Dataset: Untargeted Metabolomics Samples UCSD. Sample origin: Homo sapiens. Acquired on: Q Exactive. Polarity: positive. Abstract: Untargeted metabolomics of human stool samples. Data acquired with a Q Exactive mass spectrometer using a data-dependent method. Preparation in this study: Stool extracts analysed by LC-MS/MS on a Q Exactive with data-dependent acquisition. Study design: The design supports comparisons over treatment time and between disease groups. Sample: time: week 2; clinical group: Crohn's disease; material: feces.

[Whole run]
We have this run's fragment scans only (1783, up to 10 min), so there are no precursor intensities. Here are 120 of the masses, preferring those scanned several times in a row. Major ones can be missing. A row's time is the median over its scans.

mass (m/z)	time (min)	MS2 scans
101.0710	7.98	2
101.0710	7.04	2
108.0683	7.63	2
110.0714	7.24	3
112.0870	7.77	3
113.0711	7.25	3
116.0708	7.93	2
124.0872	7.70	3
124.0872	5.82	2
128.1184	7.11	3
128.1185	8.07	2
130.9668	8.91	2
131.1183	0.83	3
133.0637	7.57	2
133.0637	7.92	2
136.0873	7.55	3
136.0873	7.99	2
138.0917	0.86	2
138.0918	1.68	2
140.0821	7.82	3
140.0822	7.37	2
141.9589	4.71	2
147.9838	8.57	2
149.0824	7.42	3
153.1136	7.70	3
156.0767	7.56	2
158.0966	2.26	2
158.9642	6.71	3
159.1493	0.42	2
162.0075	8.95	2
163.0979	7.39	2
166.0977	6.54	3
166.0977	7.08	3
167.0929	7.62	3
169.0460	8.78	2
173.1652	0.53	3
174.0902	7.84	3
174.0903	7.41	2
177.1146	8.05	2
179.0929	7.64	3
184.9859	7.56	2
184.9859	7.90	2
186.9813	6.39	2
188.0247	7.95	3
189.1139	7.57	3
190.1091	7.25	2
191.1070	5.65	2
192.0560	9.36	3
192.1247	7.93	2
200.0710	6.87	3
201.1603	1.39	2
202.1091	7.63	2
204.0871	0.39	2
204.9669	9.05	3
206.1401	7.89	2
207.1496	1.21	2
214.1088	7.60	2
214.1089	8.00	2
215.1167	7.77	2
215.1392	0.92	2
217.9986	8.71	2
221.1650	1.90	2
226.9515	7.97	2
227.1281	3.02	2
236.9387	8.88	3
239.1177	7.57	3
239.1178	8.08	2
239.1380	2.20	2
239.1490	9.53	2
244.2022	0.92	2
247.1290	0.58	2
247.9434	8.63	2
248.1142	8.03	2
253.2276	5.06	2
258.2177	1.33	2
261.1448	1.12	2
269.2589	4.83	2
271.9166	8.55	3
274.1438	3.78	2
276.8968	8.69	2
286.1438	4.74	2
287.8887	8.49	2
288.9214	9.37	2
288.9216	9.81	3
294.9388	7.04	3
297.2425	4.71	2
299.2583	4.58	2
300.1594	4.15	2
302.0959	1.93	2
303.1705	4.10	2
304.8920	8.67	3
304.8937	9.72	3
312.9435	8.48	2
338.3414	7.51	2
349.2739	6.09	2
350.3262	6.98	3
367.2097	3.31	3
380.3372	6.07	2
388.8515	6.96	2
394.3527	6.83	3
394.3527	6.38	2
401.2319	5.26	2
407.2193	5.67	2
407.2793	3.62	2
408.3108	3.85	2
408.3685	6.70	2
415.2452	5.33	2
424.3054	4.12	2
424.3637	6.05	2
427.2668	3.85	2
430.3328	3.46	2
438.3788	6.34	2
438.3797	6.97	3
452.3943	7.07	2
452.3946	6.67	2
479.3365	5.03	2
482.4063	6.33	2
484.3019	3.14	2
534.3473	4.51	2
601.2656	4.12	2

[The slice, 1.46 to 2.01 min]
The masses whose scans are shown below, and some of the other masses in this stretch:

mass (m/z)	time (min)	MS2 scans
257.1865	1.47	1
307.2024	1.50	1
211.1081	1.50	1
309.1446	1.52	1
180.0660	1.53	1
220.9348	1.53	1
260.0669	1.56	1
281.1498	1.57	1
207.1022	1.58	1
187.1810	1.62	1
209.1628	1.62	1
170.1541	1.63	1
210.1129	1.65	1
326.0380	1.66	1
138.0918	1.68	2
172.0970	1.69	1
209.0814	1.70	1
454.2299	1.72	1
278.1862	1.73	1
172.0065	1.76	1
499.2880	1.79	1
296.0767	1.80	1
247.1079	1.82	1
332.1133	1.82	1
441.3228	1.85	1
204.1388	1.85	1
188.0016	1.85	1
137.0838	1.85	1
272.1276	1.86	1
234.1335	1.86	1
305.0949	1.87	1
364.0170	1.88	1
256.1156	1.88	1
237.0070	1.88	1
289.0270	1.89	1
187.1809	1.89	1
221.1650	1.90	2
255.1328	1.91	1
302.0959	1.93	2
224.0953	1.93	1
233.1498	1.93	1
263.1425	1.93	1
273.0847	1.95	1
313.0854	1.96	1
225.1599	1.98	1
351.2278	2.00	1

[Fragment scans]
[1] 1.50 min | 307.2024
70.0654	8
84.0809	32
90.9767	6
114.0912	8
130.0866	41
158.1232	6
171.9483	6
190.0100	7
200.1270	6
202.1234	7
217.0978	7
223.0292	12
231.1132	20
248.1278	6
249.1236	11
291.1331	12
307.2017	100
Ion formula probably C17H27N2O3+. The call may need more than this one scan. (p = 0.54)

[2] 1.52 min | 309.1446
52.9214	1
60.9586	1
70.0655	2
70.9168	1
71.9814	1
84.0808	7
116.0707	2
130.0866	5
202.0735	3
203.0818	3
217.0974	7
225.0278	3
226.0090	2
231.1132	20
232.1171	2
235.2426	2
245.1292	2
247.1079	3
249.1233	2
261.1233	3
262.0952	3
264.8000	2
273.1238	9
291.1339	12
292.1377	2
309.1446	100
Likely formula C15H20N2O5 ([M+H]+, ion C15H21N2O5+). (p = 0.85)

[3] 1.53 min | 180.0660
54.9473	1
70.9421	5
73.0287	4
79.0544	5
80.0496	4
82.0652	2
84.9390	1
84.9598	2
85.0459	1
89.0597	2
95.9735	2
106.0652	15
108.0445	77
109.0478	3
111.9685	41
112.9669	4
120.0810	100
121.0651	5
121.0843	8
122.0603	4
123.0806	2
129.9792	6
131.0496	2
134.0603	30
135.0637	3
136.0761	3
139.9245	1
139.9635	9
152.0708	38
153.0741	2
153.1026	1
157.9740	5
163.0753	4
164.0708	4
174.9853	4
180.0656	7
Composition C9H10NO3+; not identified further. (p = 0.99).
Chance of each structure:
  2-[2-formyl-5-(hydroxymethyl)pyrrol-1-yl]propanoic acid, CC(C(=O)O)n1c(C=O)ccc1CO as [M+H-H2O]+ (in silico) 0.12
  CC1C(=O)OCc2ccc(C=O)n21 as [M+H]+ 0.08
  none of these 0.80

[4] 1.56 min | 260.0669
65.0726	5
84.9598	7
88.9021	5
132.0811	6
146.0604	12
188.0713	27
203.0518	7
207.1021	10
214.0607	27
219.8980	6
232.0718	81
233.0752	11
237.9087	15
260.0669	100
Losses from the precursor: CO to 232.0718, CH2O2 to 214.0607. Ion formula probably C12H10N3O4+. (p = 0.86)

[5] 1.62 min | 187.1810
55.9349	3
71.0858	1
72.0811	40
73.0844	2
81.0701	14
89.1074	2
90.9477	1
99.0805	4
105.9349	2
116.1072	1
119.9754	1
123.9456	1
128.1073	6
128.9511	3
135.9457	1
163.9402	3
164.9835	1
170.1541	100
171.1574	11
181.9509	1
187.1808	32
[M+H]+, C10H22N2O, O=C(CCCCC)NCCCCN, putrescine-C6:0 [level 2]

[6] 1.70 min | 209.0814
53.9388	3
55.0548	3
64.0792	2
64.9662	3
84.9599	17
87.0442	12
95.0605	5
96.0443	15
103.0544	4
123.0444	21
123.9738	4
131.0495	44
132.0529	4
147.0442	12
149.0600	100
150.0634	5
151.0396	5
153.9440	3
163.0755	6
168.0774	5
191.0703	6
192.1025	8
Composition C11H13O4+; not identified further. (p = 1.00).
Chance of each structure:
  5-(3,4-Dihydroxybenzyl)-4,5-dihydrofuran-2(3H)-one, O=C1CCC(Cc2ccc(O)c(O)c2)O1 as [M+H]+ 0.06
  4-Hydroxy-(3',4'-dihydroxyphenyl)-valeric acid, O=C(O)CCC(O)Cc1ccc(O)c(O)c1 as [M+H-H2O]+ 0.04
  none of these 0.90

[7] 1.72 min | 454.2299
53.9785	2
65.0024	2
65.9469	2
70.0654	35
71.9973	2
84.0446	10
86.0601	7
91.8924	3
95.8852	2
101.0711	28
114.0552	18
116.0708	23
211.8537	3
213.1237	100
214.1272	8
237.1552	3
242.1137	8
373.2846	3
Likely formula C20H31N5O7 ([M+H]+, ion C20H32N5O7+). (p = 0.97). Likely class: Polypeptides.
Chance of each structure for C20H31N5O7 [M+H]+:
  CC(=O)NC(C)C(=O)NC(CCC(N)=O)C(=O)N1CCCC1C(=O)N1CCCC1C(=O)O (in silico) 0.22
  none of these 0.78

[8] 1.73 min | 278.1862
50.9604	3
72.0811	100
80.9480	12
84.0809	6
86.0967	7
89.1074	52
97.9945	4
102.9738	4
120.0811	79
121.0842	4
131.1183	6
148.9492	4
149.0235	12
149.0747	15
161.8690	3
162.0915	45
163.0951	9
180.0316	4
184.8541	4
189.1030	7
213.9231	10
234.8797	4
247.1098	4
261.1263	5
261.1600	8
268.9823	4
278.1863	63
Likely 2-acetamido-N-(4-aminobutyl)-3-phenylpropanamide, CC(=O)NC(Cc1ccccc1)C(=O)NCCCCN (C15H23N3O2, [M+H]+). (p = 0.73). Likely class: Carboxylic acids and derivatives.
Chance of each structure for C15H23N3O2 [M+H]+:
  2-acetamido-N-(4-aminobutyl)-3-phenylpropanamide, CC(=O)NC(Cc1ccccc1)C(=O)NCCCCN 0.73
  none of these 0.27

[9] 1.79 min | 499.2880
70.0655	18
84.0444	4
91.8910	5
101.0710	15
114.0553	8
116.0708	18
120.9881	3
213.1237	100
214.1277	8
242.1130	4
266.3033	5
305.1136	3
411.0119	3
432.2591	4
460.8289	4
Ion formula probably C22H39N6O7+. This ion alone may not settle the call. (p = 0.76)

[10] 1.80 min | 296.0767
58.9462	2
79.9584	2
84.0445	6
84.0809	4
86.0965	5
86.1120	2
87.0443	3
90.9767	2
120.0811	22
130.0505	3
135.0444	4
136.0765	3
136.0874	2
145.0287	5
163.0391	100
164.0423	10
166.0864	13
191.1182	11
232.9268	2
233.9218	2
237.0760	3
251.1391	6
Likely formula C13H13NO7 ([M+H]+, ion C13H14NO7+). (p = 0.96).
Chance of each structure for C13H13NO7 [M+H]+:
  N-Caffeoyl-aspartic acid, O=C(O)CC(NC(=O)C=Cc1ccc(O)c(O)c1)C(=O)O 0.46
  none of these 0.54

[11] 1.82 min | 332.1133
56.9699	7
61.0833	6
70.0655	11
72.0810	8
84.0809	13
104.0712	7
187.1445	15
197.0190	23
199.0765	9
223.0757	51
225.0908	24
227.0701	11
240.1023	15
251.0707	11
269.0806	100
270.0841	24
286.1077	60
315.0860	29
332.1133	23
Composition C17H18NO6+; not identified further. (p = 0.99) Likely class: Carboxylic acids and derivatives.

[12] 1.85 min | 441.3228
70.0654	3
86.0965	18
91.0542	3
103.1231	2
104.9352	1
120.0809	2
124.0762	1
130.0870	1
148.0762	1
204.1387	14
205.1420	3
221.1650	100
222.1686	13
Composition C26H41N4O2+; not identified further. (p = 1.00) Likely class: Benzene and substituted derivatives.

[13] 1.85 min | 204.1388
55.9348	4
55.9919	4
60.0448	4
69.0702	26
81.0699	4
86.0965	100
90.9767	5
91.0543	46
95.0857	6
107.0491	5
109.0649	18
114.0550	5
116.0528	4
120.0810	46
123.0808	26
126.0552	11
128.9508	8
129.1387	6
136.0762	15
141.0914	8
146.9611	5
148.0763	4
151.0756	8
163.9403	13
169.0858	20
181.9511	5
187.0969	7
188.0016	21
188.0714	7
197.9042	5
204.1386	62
Composition C13H18NO+; not identified further. (p = 0.99) Likely class: Benzene and substituted derivatives.

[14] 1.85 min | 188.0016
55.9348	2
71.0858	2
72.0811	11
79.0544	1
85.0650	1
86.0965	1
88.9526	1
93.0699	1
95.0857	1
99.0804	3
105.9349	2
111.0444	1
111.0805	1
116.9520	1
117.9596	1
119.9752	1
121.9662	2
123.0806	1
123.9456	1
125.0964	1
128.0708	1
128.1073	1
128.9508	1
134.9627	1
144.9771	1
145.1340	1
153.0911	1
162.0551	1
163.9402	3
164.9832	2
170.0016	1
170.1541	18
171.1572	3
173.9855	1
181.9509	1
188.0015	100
No confident match or formula.

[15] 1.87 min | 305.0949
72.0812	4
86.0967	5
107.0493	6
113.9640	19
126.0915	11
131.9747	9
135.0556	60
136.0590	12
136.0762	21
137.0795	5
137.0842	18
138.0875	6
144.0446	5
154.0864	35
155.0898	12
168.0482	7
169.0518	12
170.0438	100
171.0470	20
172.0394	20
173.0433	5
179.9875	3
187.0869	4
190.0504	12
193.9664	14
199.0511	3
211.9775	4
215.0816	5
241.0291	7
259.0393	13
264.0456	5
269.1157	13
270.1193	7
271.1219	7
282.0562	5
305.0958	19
Fragments with one fitting formula: 154.0864 C8H12NO2+, 136.0762 C8H10NO+, 126.0915 C7H12NO+, 107.0493 C7H7O+, 86.0967 C5H12N+. Commonly read as 136.0762 (tyrosine immonium), though other structures fit.

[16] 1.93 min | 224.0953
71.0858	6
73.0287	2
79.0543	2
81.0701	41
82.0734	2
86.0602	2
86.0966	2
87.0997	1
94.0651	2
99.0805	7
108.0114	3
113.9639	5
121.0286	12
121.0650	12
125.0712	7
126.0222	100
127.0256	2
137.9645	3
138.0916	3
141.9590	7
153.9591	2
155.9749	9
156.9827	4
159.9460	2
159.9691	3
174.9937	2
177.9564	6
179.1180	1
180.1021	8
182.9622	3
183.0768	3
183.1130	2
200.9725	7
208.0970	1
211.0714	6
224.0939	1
Likely formula C8H17NO4S ([M+H]+, ion C8H18NO4S+). (p = 0.90) Likely class: Fatty Acyls.

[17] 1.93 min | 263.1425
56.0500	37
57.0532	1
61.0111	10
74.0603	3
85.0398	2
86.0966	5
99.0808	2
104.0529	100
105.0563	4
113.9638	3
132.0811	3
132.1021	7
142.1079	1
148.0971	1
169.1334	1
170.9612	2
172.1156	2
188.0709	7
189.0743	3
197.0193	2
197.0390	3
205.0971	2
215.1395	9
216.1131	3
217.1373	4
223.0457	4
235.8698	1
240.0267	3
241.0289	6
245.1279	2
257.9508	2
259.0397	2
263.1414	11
Likely formula C11H22N2O3S ([M+H]+, ion C11H23N2O3S+). (p = 0.97) Likely class: Carboxylic acids and derivatives.

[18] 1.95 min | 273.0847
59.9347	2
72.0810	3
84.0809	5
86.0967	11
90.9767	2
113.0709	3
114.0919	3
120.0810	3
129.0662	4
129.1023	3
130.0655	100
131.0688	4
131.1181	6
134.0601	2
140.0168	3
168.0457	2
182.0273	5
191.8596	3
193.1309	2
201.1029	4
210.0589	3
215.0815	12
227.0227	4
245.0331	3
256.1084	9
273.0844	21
Composition C12H14N2NaO4+; not identified further. This ion alone may not settle the call. (p = 0.90)

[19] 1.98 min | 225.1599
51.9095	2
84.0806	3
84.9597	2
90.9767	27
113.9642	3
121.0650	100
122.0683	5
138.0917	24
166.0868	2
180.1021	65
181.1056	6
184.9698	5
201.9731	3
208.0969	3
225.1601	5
Composition C12H21N2O2+; not identified further. (p = 1.00). Likely class: Phenols.
Chance of each structure for C12H17NO2 [M+NH4]+:
  C4 0 N-Acyl Tyramine, CCCC(=O)NCCc1ccc(O)cc1 0.26
  none of these 0.74

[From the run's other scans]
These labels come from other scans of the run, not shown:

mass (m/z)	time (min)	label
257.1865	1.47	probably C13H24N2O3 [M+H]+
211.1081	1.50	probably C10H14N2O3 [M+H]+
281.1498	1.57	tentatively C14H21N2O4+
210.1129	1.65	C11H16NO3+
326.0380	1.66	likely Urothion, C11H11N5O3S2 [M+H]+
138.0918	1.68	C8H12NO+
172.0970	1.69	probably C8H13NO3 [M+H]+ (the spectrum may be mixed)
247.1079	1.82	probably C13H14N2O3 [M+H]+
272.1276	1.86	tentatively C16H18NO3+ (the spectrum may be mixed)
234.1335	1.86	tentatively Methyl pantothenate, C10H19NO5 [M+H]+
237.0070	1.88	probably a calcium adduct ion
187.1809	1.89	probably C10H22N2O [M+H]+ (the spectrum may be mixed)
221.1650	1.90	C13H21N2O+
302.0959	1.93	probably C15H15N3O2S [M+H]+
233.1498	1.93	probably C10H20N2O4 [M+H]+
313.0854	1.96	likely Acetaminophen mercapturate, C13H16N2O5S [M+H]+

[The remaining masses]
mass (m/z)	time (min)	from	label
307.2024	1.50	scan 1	tentatively C17H27N2O3+
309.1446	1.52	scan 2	probably C15H20N2O5 [M+H]+
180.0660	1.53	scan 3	C9H10NO3+
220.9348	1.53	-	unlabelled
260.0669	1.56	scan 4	tentatively C12H10N3O4+
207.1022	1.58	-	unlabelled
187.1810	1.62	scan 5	putatively putrescine-C6:0, C10H22N2O [M+H]+
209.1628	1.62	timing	probably [M+Na]+ of the molecule that gives 187.1810 (putatively putrescine-C6:0)
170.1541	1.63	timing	probably [M+H-NH3]+ of the molecule that gives 187.1810 (putatively putrescine-C6:0)
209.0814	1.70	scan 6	C11H13O4+
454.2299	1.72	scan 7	probably C20H31N5O7 [M+H]+
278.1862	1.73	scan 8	likely 2-acetamido-N-(4-aminobutyl)-3-phenylpropanamide, C15H23N3O2 [M+H]+
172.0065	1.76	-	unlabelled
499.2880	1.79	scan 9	tentatively C22H39N6O7+
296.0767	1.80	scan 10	probably C13H13NO7 [M+H]+
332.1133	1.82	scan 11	C17H18NO6+
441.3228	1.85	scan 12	C26H41N4O2+
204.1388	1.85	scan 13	C13H18NO+
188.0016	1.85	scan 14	unlabelled
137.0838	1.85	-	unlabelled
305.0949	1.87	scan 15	unlabelled
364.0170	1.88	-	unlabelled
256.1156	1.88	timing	probably [M+Na]+ of the molecule that gives 234.1335 (tentatively Methyl pantothenate)
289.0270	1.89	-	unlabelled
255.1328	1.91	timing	probably [M+Na]+ of the molecule that gives 233.1498 (C10H20N2O4)
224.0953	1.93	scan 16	probably C8H17NO4S [M+H]+
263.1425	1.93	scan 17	probably C11H22N2O3S [M+H]+
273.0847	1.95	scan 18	probably C12H14N2NaO4+
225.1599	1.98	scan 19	C12H21N2O2+
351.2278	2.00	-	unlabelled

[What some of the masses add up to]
- At 1.62 min, 3 masses probably come from one molecule, putatively putrescine-C6:0 (C10H22N2O): 187.1810 [M+H]+, 209.1628 [M+Na]+ and 170.1541 [M+H-NH3]+.
- At 1.86 min, 2 masses probably come from one molecule, tentatively Methyl pantothenate (C10H19NO5): 234.1335 [M+H]+ and 256.1156 [M+Na]+.
- At 1.93 min, 2 masses probably come from one molecule, C10H20N2O4: 233.1498 [M+H]+ and 255.1328 [M+Na]+.